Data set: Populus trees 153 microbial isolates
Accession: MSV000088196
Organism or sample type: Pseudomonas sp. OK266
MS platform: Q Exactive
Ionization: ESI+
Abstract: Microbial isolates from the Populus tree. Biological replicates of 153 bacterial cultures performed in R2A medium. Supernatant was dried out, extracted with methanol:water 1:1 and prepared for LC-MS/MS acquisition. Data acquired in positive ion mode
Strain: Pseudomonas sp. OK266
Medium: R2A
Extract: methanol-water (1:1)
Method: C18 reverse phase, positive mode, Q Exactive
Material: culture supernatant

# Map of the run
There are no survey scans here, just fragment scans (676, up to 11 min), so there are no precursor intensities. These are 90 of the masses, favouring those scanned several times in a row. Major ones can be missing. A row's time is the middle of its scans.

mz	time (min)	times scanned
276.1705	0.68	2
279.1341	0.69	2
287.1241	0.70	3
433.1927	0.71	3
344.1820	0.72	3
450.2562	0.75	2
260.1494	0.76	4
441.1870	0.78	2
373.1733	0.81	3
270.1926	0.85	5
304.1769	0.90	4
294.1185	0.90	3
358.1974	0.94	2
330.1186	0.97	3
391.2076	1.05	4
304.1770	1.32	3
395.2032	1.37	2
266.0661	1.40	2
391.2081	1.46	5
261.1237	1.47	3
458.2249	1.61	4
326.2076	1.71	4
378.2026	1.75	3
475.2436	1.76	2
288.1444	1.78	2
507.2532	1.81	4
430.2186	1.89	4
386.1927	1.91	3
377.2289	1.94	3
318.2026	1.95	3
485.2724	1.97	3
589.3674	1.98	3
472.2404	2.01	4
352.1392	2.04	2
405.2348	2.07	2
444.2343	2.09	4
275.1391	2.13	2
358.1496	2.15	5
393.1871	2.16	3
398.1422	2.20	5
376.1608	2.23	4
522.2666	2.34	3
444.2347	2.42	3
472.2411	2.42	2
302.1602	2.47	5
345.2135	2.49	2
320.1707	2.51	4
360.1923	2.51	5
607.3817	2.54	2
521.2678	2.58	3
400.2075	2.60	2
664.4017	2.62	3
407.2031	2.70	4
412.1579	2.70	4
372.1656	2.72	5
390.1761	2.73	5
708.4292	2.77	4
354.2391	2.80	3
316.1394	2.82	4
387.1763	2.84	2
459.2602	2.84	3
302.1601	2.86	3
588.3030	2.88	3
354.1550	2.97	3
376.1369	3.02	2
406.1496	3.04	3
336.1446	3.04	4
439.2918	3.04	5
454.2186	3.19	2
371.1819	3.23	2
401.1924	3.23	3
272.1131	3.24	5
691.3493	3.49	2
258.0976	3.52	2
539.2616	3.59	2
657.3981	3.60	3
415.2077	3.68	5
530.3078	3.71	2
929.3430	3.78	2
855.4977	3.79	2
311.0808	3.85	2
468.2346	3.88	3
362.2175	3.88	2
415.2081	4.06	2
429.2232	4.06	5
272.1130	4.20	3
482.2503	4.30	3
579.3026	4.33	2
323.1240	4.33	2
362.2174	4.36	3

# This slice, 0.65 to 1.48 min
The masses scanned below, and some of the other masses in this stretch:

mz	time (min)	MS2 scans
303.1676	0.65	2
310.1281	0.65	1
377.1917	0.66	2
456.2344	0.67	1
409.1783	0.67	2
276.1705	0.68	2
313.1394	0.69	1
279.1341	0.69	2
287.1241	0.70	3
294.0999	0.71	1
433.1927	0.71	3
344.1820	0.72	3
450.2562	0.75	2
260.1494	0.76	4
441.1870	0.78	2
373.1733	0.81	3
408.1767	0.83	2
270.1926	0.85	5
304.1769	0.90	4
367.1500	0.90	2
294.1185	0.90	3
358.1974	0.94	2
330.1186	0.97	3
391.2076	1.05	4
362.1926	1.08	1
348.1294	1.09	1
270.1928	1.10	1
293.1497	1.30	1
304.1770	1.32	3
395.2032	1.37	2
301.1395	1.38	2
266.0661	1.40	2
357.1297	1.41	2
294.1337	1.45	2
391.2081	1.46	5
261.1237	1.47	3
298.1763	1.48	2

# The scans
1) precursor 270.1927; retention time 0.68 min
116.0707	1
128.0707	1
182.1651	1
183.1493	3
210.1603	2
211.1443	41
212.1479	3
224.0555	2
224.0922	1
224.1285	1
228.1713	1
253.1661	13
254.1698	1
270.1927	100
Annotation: Likely formula C12H23N5O2 ([M+H]+, ion C12H24N5O2+). Estimated probability 0.98.
Candidates for C12H23N5O2 [M+H]+, with the chance of each: cyclo(L-Leu-Arg), CC(C)CC1NC(=O)C(CCCNC(=N)N)NC1=O 42% | CCC(C)C1NC(=O)C(CCCNC(=N)N)NC1=O (in silico) 4% | not listed 54%
Peaks: 183.1493 = C10H19N2O+ (loss of C2H5N3O) | 210.1603 = C11H20N3O+ (loss of CH4N2O) | 211.1443 = C11H19N2O2+ (loss of CH5N3) | 253.1661 = C12H21N4O2+ (loss of NH3) | 270.1927 = C12H24N5O2+ precursor

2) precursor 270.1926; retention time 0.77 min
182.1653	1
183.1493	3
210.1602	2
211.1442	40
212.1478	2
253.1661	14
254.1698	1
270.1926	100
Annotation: Likely formula C12H23N5O2 ([M+H]+, ion C12H24N5O2+). Estimated probability 0.99. Class: Carboxylic acids and derivatives.
Candidates for C12H23N5O2 [M+H]+, with the chance of each: cyclo(L-Leu-Arg), CC(C)CC1NC(=O)C(CCCNC(=N)N)NC1=O 43% | CCC(C)C1NC(=O)C(CCCNC(=N)N)NC1=O (in silico) 4% | not listed 53%
Peaks: 183.1493 = C10H19N2O+ (loss of C2H5N3O) | 210.1602 = C11H20N3O+ (loss of CH4N2O) | 211.1442 = C11H19N2O2+ (loss of CH5N3) | 253.1661 = C12H21N4O2+ (loss of NH3) | 270.1926 = C12H24N5O2+ precursor

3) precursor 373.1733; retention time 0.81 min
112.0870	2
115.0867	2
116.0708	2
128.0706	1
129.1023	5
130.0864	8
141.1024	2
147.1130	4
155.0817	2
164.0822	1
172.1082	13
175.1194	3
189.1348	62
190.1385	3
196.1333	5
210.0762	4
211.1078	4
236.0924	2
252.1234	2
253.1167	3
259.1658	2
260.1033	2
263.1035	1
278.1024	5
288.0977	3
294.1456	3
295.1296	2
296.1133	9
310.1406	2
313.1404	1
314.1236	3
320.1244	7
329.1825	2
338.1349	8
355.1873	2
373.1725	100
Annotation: Small ions: 172.1082 C7H14N3O2+, 147.1130 C6H15N2O2+, 130.0864 C6H12NO2+. Formula candidates: C15H25N4O7+ 0.28.

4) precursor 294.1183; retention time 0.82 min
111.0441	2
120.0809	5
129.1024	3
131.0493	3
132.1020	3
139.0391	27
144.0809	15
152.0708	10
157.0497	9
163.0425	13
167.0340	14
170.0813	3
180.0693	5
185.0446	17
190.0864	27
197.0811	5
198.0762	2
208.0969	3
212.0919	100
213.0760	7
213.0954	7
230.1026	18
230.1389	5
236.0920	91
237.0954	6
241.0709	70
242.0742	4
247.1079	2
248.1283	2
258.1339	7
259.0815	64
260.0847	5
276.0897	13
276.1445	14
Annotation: Ion formula C11H20NO8+; adduct and structure open. Estimated probability 0.99.
Peaks: 139.0391 = C7H7O3+ | 152.0708 = C8H10NO2+ | 157.0497 = C7H9O4+ (loss of C4H11NO4) | 167.0340 = C8H7O4+ | 185.0446 = C8H9O5+ | 197.0811 = C10H13O4+ | 212.0919 = C10H14NO4+ | 213.0760 = C10H13O5+ | 230.1026 = C10H16NO5+ (loss of CH2O2 + H2O) | 241.0709 = C11H13O6+ (loss of 2 H2O + NH3) | 259.0815 = C11H15O7+ (loss of H2O + NH3)

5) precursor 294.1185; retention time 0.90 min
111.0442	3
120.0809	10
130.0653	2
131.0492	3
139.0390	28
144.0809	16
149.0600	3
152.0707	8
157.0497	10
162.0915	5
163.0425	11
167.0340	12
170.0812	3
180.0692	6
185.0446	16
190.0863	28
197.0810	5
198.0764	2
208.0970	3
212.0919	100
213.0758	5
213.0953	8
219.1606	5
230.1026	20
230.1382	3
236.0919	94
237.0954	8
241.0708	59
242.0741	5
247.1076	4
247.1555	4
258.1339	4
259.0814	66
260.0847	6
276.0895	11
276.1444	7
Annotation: Ion formula C11H20NO8+; adduct and structure open. Estimated probability 0.99.
Peaks: 139.0390 = C7H7O3+ | 152.0707 = C8H10NO2+ | 157.0497 = C7H9O4+ (loss of C4H11NO4) | 162.0915 = C10H12NO+ | 167.0340 = C8H7O4+ | 185.0446 = C8H9O5+ | 197.0810 = C10H13O4+ | 212.0919 = C10H14NO4+ | 213.0758 = C10H13O5+ | 230.1026 = C10H16NO5+ (loss of CH2O2 + H2O) | 241.0708 = C11H13O6+ (loss of 2 H2O + NH3) | 259.0814 = C11H15O7+ (loss of H2O + NH3)

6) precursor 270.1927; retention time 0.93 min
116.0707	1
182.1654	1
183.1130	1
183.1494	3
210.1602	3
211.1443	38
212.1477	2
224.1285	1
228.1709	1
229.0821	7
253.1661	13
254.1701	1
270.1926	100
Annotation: Likely formula C12H23N5O2 ([M+H]+, ion C12H24N5O2+). Estimated probability 0.98. Class: Carboxylic acids and derivatives.
Candidates for C12H23N5O2 [M+H]+, with the chance of each: cyclo(L-Leu-Arg), CC(C)CC1NC(=O)C(CCCNC(=N)N)NC1=O 43% | CCC(C)C1NC(=O)C(CCCNC(=N)N)NC1=O (in silico) 4% | not listed 53%
Peaks: 183.1494 = C10H19N2O+ (loss of C2H5N3O) | 210.1602 = C11H20N3O+ (loss of CH4N2O) | 211.1443 = C11H19N2O2+ (loss of CH5N3) | 253.1661 = C12H21N4O2+ (loss of NH3) | 270.1926 = C12H24N5O2+ precursor

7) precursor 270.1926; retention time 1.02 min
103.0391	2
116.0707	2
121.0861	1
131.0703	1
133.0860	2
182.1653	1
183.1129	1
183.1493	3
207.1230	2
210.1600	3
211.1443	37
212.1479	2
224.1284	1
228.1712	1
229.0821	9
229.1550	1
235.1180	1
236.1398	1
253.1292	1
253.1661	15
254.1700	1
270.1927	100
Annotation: Likely formula C12H23N5O2 ([M+H]+, ion C12H24N5O2+). Estimated probability 0.96.
Candidates for C12H23N5O2 [M+H]+, with the chance of each: cyclo(L-Leu-Arg), CC(C)CC1NC(=O)C(CCCNC(=N)N)NC1=O 42% | CCC(C)C1NC(=O)C(CCCNC(=N)N)NC1=O (in silico) 4% | not listed 54%
Peaks: 116.0707 = C5H10NO2+ (loss of C7H14N4) | 183.1493 = C10H19N2O+ (loss of C2H5N3O) | 210.1600 = C11H20N3O+ (loss of CH4N2O) | 211.1443 = C11H19N2O2+ (loss of CH5N3) | 253.1661 = C12H21N4O2+ (loss of NH3) | 270.1927 = C12H24N5O2+ precursor

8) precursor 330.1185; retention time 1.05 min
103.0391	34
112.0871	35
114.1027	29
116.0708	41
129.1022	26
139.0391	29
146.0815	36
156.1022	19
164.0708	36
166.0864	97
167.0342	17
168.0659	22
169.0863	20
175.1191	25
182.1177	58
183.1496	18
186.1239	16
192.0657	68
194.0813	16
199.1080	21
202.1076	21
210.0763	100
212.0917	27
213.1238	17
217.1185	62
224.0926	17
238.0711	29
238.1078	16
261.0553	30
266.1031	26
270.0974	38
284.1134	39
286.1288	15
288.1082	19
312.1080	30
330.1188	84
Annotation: Ion formula probably C14H20NO8+. Estimated probability 0.77.
Peaks: 103.0391 = C4H7O3+ | 116.0708 = C5H10NO2+ | 139.0391 = C7H7O3+ (loss of C7H13NO5) | 146.0815 = C6H12NO3+ (loss of C8H8O5) | 156.1022 = C8H14NO2+ (loss of C6H6O6) | 164.0708 = C9H10NO2+ (loss of C5H10O6) | 166.0864 = C9H12NO2+ (loss of C5H8O6) | 167.0342 = C8H7O4+ (loss of C6H13NO4) | 168.0659 = C8H10NO3+ (loss of C6H10O5) | 169.0863 = C9H13O3+ (loss of C5H7NO5) | 182.1177 = C10H16NO2+ (loss of C4H4O6) | 192.0657 = C10H10NO3+ (loss of C4H10O5) | 194.0813 = C10H12NO3+ (loss of C4H8O5) | 202.1076 = C9H16NO4+ (loss of C5H4O4) | 210.0763 = C10H12NO4+ (loss of C4H8O4) | 212.0917 = C10H14NO4+ (loss of C4H6O4) | 224.0926 = C11H14NO4+ (loss of C3H6O4) | 238.0711 = C11H12NO5+ (loss of C3H8O3) | 238.1078 = C12H16NO4+ (loss of C2H4O4) | 266.1031 = C13H16NO5+ (loss of CH2O2 + H2O) | 270.0974 = C12H16NO6+ (loss of C2H4O2) | 284.1134 = C13H18NO6+ (loss of CH2O2) | 286.1288 = C13H20NO6+ (loss of CO2) | 288.1082 = C12H18NO7+ (loss of C2H2O) | 312.1080 = C14H18NO7+ (loss of H2O) | 330.1188 = C14H20NO8+ precursor

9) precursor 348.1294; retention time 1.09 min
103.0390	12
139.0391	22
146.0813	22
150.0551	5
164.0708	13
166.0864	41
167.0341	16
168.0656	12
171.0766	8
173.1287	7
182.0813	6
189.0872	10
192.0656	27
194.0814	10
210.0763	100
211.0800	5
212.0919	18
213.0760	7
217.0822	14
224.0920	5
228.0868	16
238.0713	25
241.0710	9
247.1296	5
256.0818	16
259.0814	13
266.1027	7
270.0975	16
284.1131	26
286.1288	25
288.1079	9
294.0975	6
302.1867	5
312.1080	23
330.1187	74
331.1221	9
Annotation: Ion formula C14H22NO9+; adduct and structure open. Estimated probability 1.00.
Peaks: 103.0390 = C4H7O3+ | 139.0391 = C7H7O3+ | 146.0813 = C6H12NO3+ | 150.0551 = C8H8NO2+ (loss of C6H14O7) | 164.0708 = C9H10NO2+ (loss of C5H12O7) | 166.0864 = C9H12NO2+ (loss of C5H10O7) | 167.0341 = C8H7O4+ (loss of C6H15NO5) | 168.0656 = C8H10NO3+ (loss of C6H12O6) | 182.0813 = C9H12NO3+ (loss of C5H10O6) | 194.0814 = C10H12NO3+ (loss of C4H10O6) | 210.0763 = C10H12NO4+ (loss of C4H10O5) | 212.0919 = C10H14NO4+ (loss of C4H8O5) | 213.0760 = C10H13O5+ (loss of C4H9NO4) | 224.0920 = C11H14NO4+ (loss of C3H8O5) | 228.0868 = C10H14NO5+ (loss of C4H8O4) | 238.0713 = C11H12NO5+ | 241.0710 = C11H13O6+ (loss of C3H9NO3) | 256.0818 = C11H14NO6+ (loss of C3H8O3) | 259.0814 = C11H15O7+ (loss of C3H7NO2) | 266.1027 = C13H16NO5+ | 270.0975 = C12H16NO6+ (loss of C2H6O3) | 284.1131 = C13H18NO6+ (loss of CH2O2 + H2O) | 286.1288 = C13H20NO6+ (loss of CH2O3) | 288.1079 = C12H18NO7+ (loss of C2H4O2) | 294.0975 = C14H16NO6+ (loss of 3 H2O) | 312.1080 = C14H18NO7+ (loss of 2 H2O) | 330.1187 = C14H20NO8+ (loss of H2O)

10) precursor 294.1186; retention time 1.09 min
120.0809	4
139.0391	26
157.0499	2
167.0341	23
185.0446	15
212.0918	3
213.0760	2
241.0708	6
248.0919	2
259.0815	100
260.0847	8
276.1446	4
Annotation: Likely formula C11H16O8 ([M+NH4]+, ion C11H20NO8+). Estimated probability 0.99.
Peaks: 139.0391 = C7H7O3+ | 167.0341 = C8H7O4+ | 185.0446 = C8H9O5+ | 241.0708 = C11H13O6+ (loss of 2 H2O + NH3) | 259.0815 = C11H15O7+ (loss of H2O + NH3)

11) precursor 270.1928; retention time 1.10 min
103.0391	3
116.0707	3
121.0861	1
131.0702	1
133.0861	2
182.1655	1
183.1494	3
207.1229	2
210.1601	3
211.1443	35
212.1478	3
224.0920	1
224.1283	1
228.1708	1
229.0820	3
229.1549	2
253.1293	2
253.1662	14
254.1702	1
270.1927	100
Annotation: Likely formula C12H23N5O2 ([M+H]+, ion C12H24N5O2+). Estimated probability 0.96. Class: Carboxylic acids and derivatives.
Candidates for C12H23N5O2 [M+H]+, with the chance of each: cyclo(L-Leu-Arg), CC(C)CC1NC(=O)C(CCCNC(=N)N)NC1=O 42% | CCC(C)C1NC(=O)C(CCCNC(=N)N)NC1=O (in silico) 4% | not listed 54%
Peaks: 116.0707 = C5H10NO2+ (loss of C7H14N4) | 183.1494 = C10H19N2O+ (loss of C2H5N3O) | 210.1601 = C11H20N3O+ (loss of CH4N2O) | 211.1443 = C11H19N2O2+ (loss of CH5N3) | 253.1662 = C12H21N4O2+ (loss of NH3) | 270.1927 = C12H24N5O2+ precursor

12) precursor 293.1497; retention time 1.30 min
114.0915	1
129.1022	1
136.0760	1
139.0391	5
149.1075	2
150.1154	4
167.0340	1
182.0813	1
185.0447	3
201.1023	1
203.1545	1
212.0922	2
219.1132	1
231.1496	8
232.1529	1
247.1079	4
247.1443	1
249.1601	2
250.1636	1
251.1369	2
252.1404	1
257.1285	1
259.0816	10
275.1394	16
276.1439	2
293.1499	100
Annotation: Ion formula C15H21N2O4+; adduct and structure open. Estimated probability 0.96.
Peaks: 136.0760 = C8H10NO+ (loss of C7H11NO3) | 139.0391 = C7H7O3+ (loss of C8H14N2O) | 149.1075 = C9H13N2+ (loss of C6H8O4) | 150.1154 = C9H14N2+• | 167.0340 = C8H7O4+ (loss of C7H14N2) | 182.0813 = C9H12NO3+ (loss of C6H9NO) | 201.1023 = C12H13N2O+ (loss of C3H8O3) | 212.0922 = C10H14NO4+ (loss of C5H7N) | 231.1496 = C14H19N2O+ (loss of CH2O3) | 247.1079 = C13H15N2O3+ (loss of C2H6O) | 247.1443 = C14H19N2O2+ (loss of CH2O2) | 249.1601 = C14H21N2O2+ (loss of CO2) | 257.1285 = C15H17N2O2+ (loss of 2 H2O) | 275.1394 = C15H19N2O3+ (loss of H2O) | 293.1499 = C15H21N2O4+ precursor

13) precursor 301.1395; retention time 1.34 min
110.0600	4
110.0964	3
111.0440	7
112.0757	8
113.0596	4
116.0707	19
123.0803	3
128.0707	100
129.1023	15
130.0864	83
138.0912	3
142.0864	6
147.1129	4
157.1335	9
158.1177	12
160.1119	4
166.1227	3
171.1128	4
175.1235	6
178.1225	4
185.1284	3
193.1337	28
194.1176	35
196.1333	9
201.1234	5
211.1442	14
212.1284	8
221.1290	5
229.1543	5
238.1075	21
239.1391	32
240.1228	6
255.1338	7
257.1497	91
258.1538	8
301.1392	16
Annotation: Likely formula C13H20N2O6 ([M+H]+, ion C13H21N2O6+). Estimated probability 0.87. Class: Carboxylic acids and derivatives.
Peaks: 110.0600 = C6H8NO+ (loss of C7H13NO5) | 111.0440 = C6H7O2+ (loss of C7H14N2O4) | 112.0757 = C6H10NO+ (loss of C7H11NO5) | 116.0707 = C5H10NO2+ (loss of C8H11NO4) | 128.0707 = C6H10NO2+ (loss of C7H11NO4) | 130.0864 = C6H12NO2+ (loss of C7H9NO4) | 142.0864 = C7H12NO2+ (loss of C6H9NO4) | 157.1335 = C8H17N2O+ (loss of C5H4O5) | 158.1177 = C8H16NO2+ (loss of C5H5NO4) | 175.1235 = C11H15N2+ (loss of C2H6O6) | 178.1225 = C11H16NO+ (loss of C2H5NO5) | 193.1337 = C11H17N2O+ (loss of C2H4O5) | 194.1176 = C11H16NO2+ (loss of C2H5NO4) | 196.1333 = C11H18NO2+ (loss of C2H3NO4) | 201.1234 = C9H17N2O3+ (loss of C4H4O3) | 211.1442 = C11H19N2O2+ (loss of C2H2O4) | 212.1284 = C11H18NO3+ (loss of C2H3NO3) | 221.1290 = C12H17N2O2+ (loss of CH4O4) | 229.1543 = C11H21N2O3+ (loss of C2O3) | 238.1075 = C12H16NO4+ (loss of CH5NO2) | 239.1391 = C12H19N2O3+ (loss of CH2O3) | 240.1228 = C12H18NO4+ (loss of CH3NO2) | 255.1338 = C12H19N2O4+ (loss of CH2O2) | 257.1497 = C12H21N2O4+ (loss of CO2) | 301.1392 = C13H21N2O6+ precursor

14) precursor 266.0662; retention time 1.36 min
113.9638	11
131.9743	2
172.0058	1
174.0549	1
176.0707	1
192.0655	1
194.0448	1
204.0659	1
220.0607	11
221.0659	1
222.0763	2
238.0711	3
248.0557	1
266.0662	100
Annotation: Mass differences fit H2O to 248.0557, CO to 238.0711, CO2 to 222.0763, CH2O2 to 220.0607.

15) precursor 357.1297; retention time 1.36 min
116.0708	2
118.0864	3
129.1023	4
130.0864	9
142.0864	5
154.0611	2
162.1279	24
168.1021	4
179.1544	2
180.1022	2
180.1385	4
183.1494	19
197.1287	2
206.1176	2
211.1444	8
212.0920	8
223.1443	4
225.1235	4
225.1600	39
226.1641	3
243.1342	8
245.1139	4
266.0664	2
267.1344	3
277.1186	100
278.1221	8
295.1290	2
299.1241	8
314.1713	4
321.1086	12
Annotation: Ion C15H21N2O8+; neutral C15H20N2O8, RDBE 7; structure open.
Peaks: 130.0864 = C6H12NO2+ | 142.0864 = C7H12NO2+ | 162.1279 = C11H16N+ (loss of C4H5NO8) | 211.1444 = C11H19N2O2+ (loss of C4H2O6) | 212.0920 = C10H14NO4+ (loss of C5H7NO4) | 225.1235 = C11H17N2O3+ (loss of C4H4O5) | 225.1600 = C12H21N2O2+ (loss of C3O6) | 243.1342 = C11H19N2O4+ (loss of C4H2O4) | 245.1139 = C10H17N2O5+ (loss of C5H4O3) | 277.1186 = C14H17N2O4+ (loss of CH4O4) | 299.1241 = C13H19N2O6+ (loss of C2H2O2) | 321.1086 = C15H17N2O6+ (loss of 2 H2O)

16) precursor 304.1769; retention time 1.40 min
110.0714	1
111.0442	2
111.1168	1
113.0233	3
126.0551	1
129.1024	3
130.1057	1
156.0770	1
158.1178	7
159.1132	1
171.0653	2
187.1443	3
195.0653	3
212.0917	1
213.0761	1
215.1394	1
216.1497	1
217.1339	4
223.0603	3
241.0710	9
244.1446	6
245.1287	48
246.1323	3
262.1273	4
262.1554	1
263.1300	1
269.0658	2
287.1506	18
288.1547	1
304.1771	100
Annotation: Likely formula C15H21N5O2 ([M+H]+, ion C15H22N5O2+). Estimated probability 0.94.
Candidates for C15H21N5O2 [M+H]+, with the chance of each: N=C(N)NCCCC1NC(=O)C(Cc2ccccc2)NC1=O 43% | not listed 57%
Peaks: 111.0442 = C6H7O2+ (loss of C9H15N5) | 158.1178 = C8H16NO2+ (loss of C7H6N4) | 187.1443 = C9H19N2O2+ (loss of C6H3N3) | 217.1339 = C13H17N2O+ (loss of C2H5N3O) | 244.1446 = C14H18N3O+ (loss of CH4N2O) | 245.1287 = C14H17N2O2+ (loss of CH5N3) | 287.1506 = C15H19N4O2+ (loss of NH3) | 304.1771 = C15H22N5O2+ precursor

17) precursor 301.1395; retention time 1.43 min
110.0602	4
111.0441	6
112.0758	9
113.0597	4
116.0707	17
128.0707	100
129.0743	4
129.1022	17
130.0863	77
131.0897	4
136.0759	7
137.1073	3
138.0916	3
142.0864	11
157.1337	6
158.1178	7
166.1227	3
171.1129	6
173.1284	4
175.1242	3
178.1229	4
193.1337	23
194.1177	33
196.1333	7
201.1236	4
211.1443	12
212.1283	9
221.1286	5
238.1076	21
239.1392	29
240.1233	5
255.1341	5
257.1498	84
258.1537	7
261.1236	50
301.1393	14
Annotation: Likely formula C13H20N2O6 ([M+H]+, ion C13H21N2O6+). Estimated probability 0.89.
Peaks: 111.0441 = C6H7O2+ (loss of C7H14N2O4) | 112.0758 = C6H10NO+ (loss of C7H11NO5) | 116.0707 = C5H10NO2+ (loss of C8H11NO4) | 128.0707 = C6H10NO2+ (loss of C7H11NO4) | 130.0863 = C6H12NO2+ (loss of C7H9NO4) | 136.0759 = C8H10NO+ (loss of C5H11NO5) | 142.0864 = C7H12NO2+ (loss of C6H9NO4) | 157.1337 = C8H17N2O+ (loss of C5H4O5) | 158.1178 = C8H16NO2+ (loss of C5H5NO4) | 171.1129 = C8H15N2O2+ (loss of C5H6O4) | 173.1284 = C8H17N2O2+ (loss of C5H4O4) | 193.1337 = C11H17N2O+ (loss of C2H4O5) | 194.1177 = C11H16NO2+ (loss of C2H5NO4) | 196.1333 = C11H18NO2+ (loss of C2H3NO4) | 211.1443 = C11H19N2O2+ (loss of C2H2O4) | 212.1283 = C11H18NO3+ (loss of C2H3NO3) | 221.1286 = C12H17N2O2+ (loss of CH4O4) | 238.1076 = C12H16NO4+ (loss of CH5NO2) | 239.1392 = C12H19N2O3+ (loss of CH2O3) | 240.1233 = C12H18NO4+ (loss of CH3NO2) | 255.1341 = C12H19N2O4+ (loss of CH2O2) | 257.1498 = C12H21N2O4+ (loss of CO2) | 301.1393 = C13H21N2O6+ precursor

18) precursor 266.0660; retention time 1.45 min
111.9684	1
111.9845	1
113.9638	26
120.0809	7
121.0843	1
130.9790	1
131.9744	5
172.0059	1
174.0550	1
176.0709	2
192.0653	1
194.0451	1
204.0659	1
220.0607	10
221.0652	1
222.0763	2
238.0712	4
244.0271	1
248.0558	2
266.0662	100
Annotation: Ion formula C12H12NO6+; adduct and structure open. This scan alone may not settle the call.

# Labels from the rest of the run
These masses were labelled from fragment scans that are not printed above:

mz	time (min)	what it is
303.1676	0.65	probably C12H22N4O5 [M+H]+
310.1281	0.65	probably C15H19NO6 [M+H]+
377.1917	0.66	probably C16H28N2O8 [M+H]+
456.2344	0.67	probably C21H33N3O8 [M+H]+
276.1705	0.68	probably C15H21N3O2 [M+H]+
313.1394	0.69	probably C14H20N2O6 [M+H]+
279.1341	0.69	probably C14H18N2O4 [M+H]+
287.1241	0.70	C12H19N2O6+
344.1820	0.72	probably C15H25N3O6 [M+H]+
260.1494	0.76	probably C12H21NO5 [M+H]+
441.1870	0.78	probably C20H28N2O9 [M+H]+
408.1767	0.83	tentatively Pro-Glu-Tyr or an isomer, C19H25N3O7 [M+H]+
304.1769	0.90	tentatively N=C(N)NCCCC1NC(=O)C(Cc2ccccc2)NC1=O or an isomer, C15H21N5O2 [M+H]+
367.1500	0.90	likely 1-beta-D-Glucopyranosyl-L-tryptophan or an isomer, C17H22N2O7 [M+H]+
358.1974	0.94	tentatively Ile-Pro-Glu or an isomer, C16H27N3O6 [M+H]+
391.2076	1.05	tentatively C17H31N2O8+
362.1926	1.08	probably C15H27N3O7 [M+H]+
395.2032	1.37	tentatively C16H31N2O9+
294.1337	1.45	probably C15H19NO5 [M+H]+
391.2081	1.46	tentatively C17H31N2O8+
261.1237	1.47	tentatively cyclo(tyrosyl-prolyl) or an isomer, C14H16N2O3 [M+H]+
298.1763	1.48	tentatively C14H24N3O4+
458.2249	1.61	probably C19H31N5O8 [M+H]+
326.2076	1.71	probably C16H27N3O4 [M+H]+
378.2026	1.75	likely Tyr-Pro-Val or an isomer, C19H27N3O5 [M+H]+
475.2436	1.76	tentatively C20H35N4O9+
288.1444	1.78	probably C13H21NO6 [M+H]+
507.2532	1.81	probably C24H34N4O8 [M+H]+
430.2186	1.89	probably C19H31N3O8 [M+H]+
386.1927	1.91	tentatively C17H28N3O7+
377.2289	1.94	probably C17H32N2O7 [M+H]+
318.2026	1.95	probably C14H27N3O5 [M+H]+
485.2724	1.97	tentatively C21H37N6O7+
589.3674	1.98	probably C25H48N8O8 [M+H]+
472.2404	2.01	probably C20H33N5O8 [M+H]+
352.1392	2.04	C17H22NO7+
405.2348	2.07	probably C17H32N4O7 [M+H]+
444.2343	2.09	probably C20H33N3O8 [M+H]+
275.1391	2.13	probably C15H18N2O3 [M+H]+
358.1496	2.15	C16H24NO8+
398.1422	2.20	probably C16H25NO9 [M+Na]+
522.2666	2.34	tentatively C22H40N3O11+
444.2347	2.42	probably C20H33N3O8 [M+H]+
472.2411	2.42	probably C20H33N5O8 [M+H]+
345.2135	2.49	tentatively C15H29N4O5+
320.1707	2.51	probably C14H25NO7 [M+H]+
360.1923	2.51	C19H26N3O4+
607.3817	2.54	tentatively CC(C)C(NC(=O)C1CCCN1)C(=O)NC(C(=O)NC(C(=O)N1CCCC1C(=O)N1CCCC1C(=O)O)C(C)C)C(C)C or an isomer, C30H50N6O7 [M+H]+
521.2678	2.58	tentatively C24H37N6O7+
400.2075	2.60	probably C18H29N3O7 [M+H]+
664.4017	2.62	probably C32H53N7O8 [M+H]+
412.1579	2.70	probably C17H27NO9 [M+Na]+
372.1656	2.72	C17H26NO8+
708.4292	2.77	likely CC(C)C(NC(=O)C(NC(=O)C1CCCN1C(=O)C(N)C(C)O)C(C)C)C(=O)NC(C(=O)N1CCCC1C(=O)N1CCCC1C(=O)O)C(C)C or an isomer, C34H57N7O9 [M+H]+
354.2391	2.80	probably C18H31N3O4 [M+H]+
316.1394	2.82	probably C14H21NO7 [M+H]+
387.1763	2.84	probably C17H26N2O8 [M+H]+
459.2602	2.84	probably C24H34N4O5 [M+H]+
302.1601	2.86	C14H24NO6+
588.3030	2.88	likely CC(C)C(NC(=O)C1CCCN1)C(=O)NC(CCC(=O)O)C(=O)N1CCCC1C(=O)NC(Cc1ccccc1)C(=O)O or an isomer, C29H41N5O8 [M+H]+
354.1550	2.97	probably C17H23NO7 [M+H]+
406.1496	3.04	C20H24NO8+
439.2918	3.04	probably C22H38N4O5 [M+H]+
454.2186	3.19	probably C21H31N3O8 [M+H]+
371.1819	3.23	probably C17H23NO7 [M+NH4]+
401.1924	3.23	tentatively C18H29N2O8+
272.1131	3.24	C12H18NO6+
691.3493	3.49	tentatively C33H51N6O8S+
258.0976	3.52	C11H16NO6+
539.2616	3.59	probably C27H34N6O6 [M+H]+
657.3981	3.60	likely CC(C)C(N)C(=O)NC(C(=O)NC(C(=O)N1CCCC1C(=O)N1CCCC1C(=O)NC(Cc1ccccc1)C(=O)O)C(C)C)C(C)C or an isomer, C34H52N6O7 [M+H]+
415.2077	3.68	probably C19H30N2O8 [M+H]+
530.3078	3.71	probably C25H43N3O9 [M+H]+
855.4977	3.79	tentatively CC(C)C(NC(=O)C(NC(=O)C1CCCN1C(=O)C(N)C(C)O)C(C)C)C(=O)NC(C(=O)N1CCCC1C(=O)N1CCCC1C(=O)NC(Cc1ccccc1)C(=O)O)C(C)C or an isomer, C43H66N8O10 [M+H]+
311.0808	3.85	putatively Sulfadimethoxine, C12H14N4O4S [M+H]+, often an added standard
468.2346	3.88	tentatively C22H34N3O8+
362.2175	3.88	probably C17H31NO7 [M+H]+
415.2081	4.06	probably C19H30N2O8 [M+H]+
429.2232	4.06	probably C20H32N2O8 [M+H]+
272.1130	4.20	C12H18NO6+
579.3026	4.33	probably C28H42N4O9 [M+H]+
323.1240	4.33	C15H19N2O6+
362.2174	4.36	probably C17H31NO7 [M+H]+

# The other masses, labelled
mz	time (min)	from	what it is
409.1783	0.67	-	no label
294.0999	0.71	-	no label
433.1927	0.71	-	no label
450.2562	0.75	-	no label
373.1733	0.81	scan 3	no label
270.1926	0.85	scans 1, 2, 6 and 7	probably C12H23N5O2 [M+H]+
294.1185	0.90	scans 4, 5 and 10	probably C11H16O8 [M+NH4]+
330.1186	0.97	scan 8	tentatively C14H20NO8+
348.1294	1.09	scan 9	C14H22NO9+
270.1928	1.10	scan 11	probably C12H23N5O2 [M+H]+
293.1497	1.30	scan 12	C15H21N2O4+
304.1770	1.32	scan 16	probably C15H21N5O2 [M+H]+
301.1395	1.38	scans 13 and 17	probably C13H20N2O6 [M+H]+
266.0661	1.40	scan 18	probably C12H12NO6+
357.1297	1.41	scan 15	C15H21N2O8+
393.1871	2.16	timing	probably [M+NH4]+ of the molecule that gives 398.1422 (C16H25NO9)
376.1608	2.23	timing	probably [M+H]+ of the molecule that gives 398.1422 (C16H25NO9)
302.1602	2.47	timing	probably [M+H-H2O]+ of the molecule that gives 320.1707 (C14H25NO7)
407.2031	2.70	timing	probably [M+NH4]+ of the molecule that gives 412.1579 (C17H27NO9)
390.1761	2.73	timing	probably [M+H]+ of the molecule that gives 412.1579 (C17H27NO9)
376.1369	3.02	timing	probably [M+Na]+ of the molecule that gives 354.1550 (C17H23NO7)
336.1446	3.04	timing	probably [M+H-H2O]+ of the molecule that gives 354.1550 (C17H23NO7)
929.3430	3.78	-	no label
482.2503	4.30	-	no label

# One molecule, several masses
- At 2.20 min, 3 masses probably come from one molecule, C16H25NO9: 398.1422 [M+Na]+, 376.1608 [M+H]+ and 393.1871 [M+NH4]+.
- At 2.51 min, 2 masses probably come from one molecule, C14H25NO7: 320.1707 [M+H]+ and 302.1602 [M+H-H2O]+.
- At 2.70 min, 3 masses probably come from one molecule, C17H27NO9: 412.1579 [M+Na]+, 390.1761 [M+H]+ and 407.2031 [M+NH4]+.
- At 2.97 min, 3 masses probably come from one molecule, C17H23NO7: 354.1550 [M+H]+, 376.1369 [M+Na]+ and 336.1446 [M+H-H2O]+.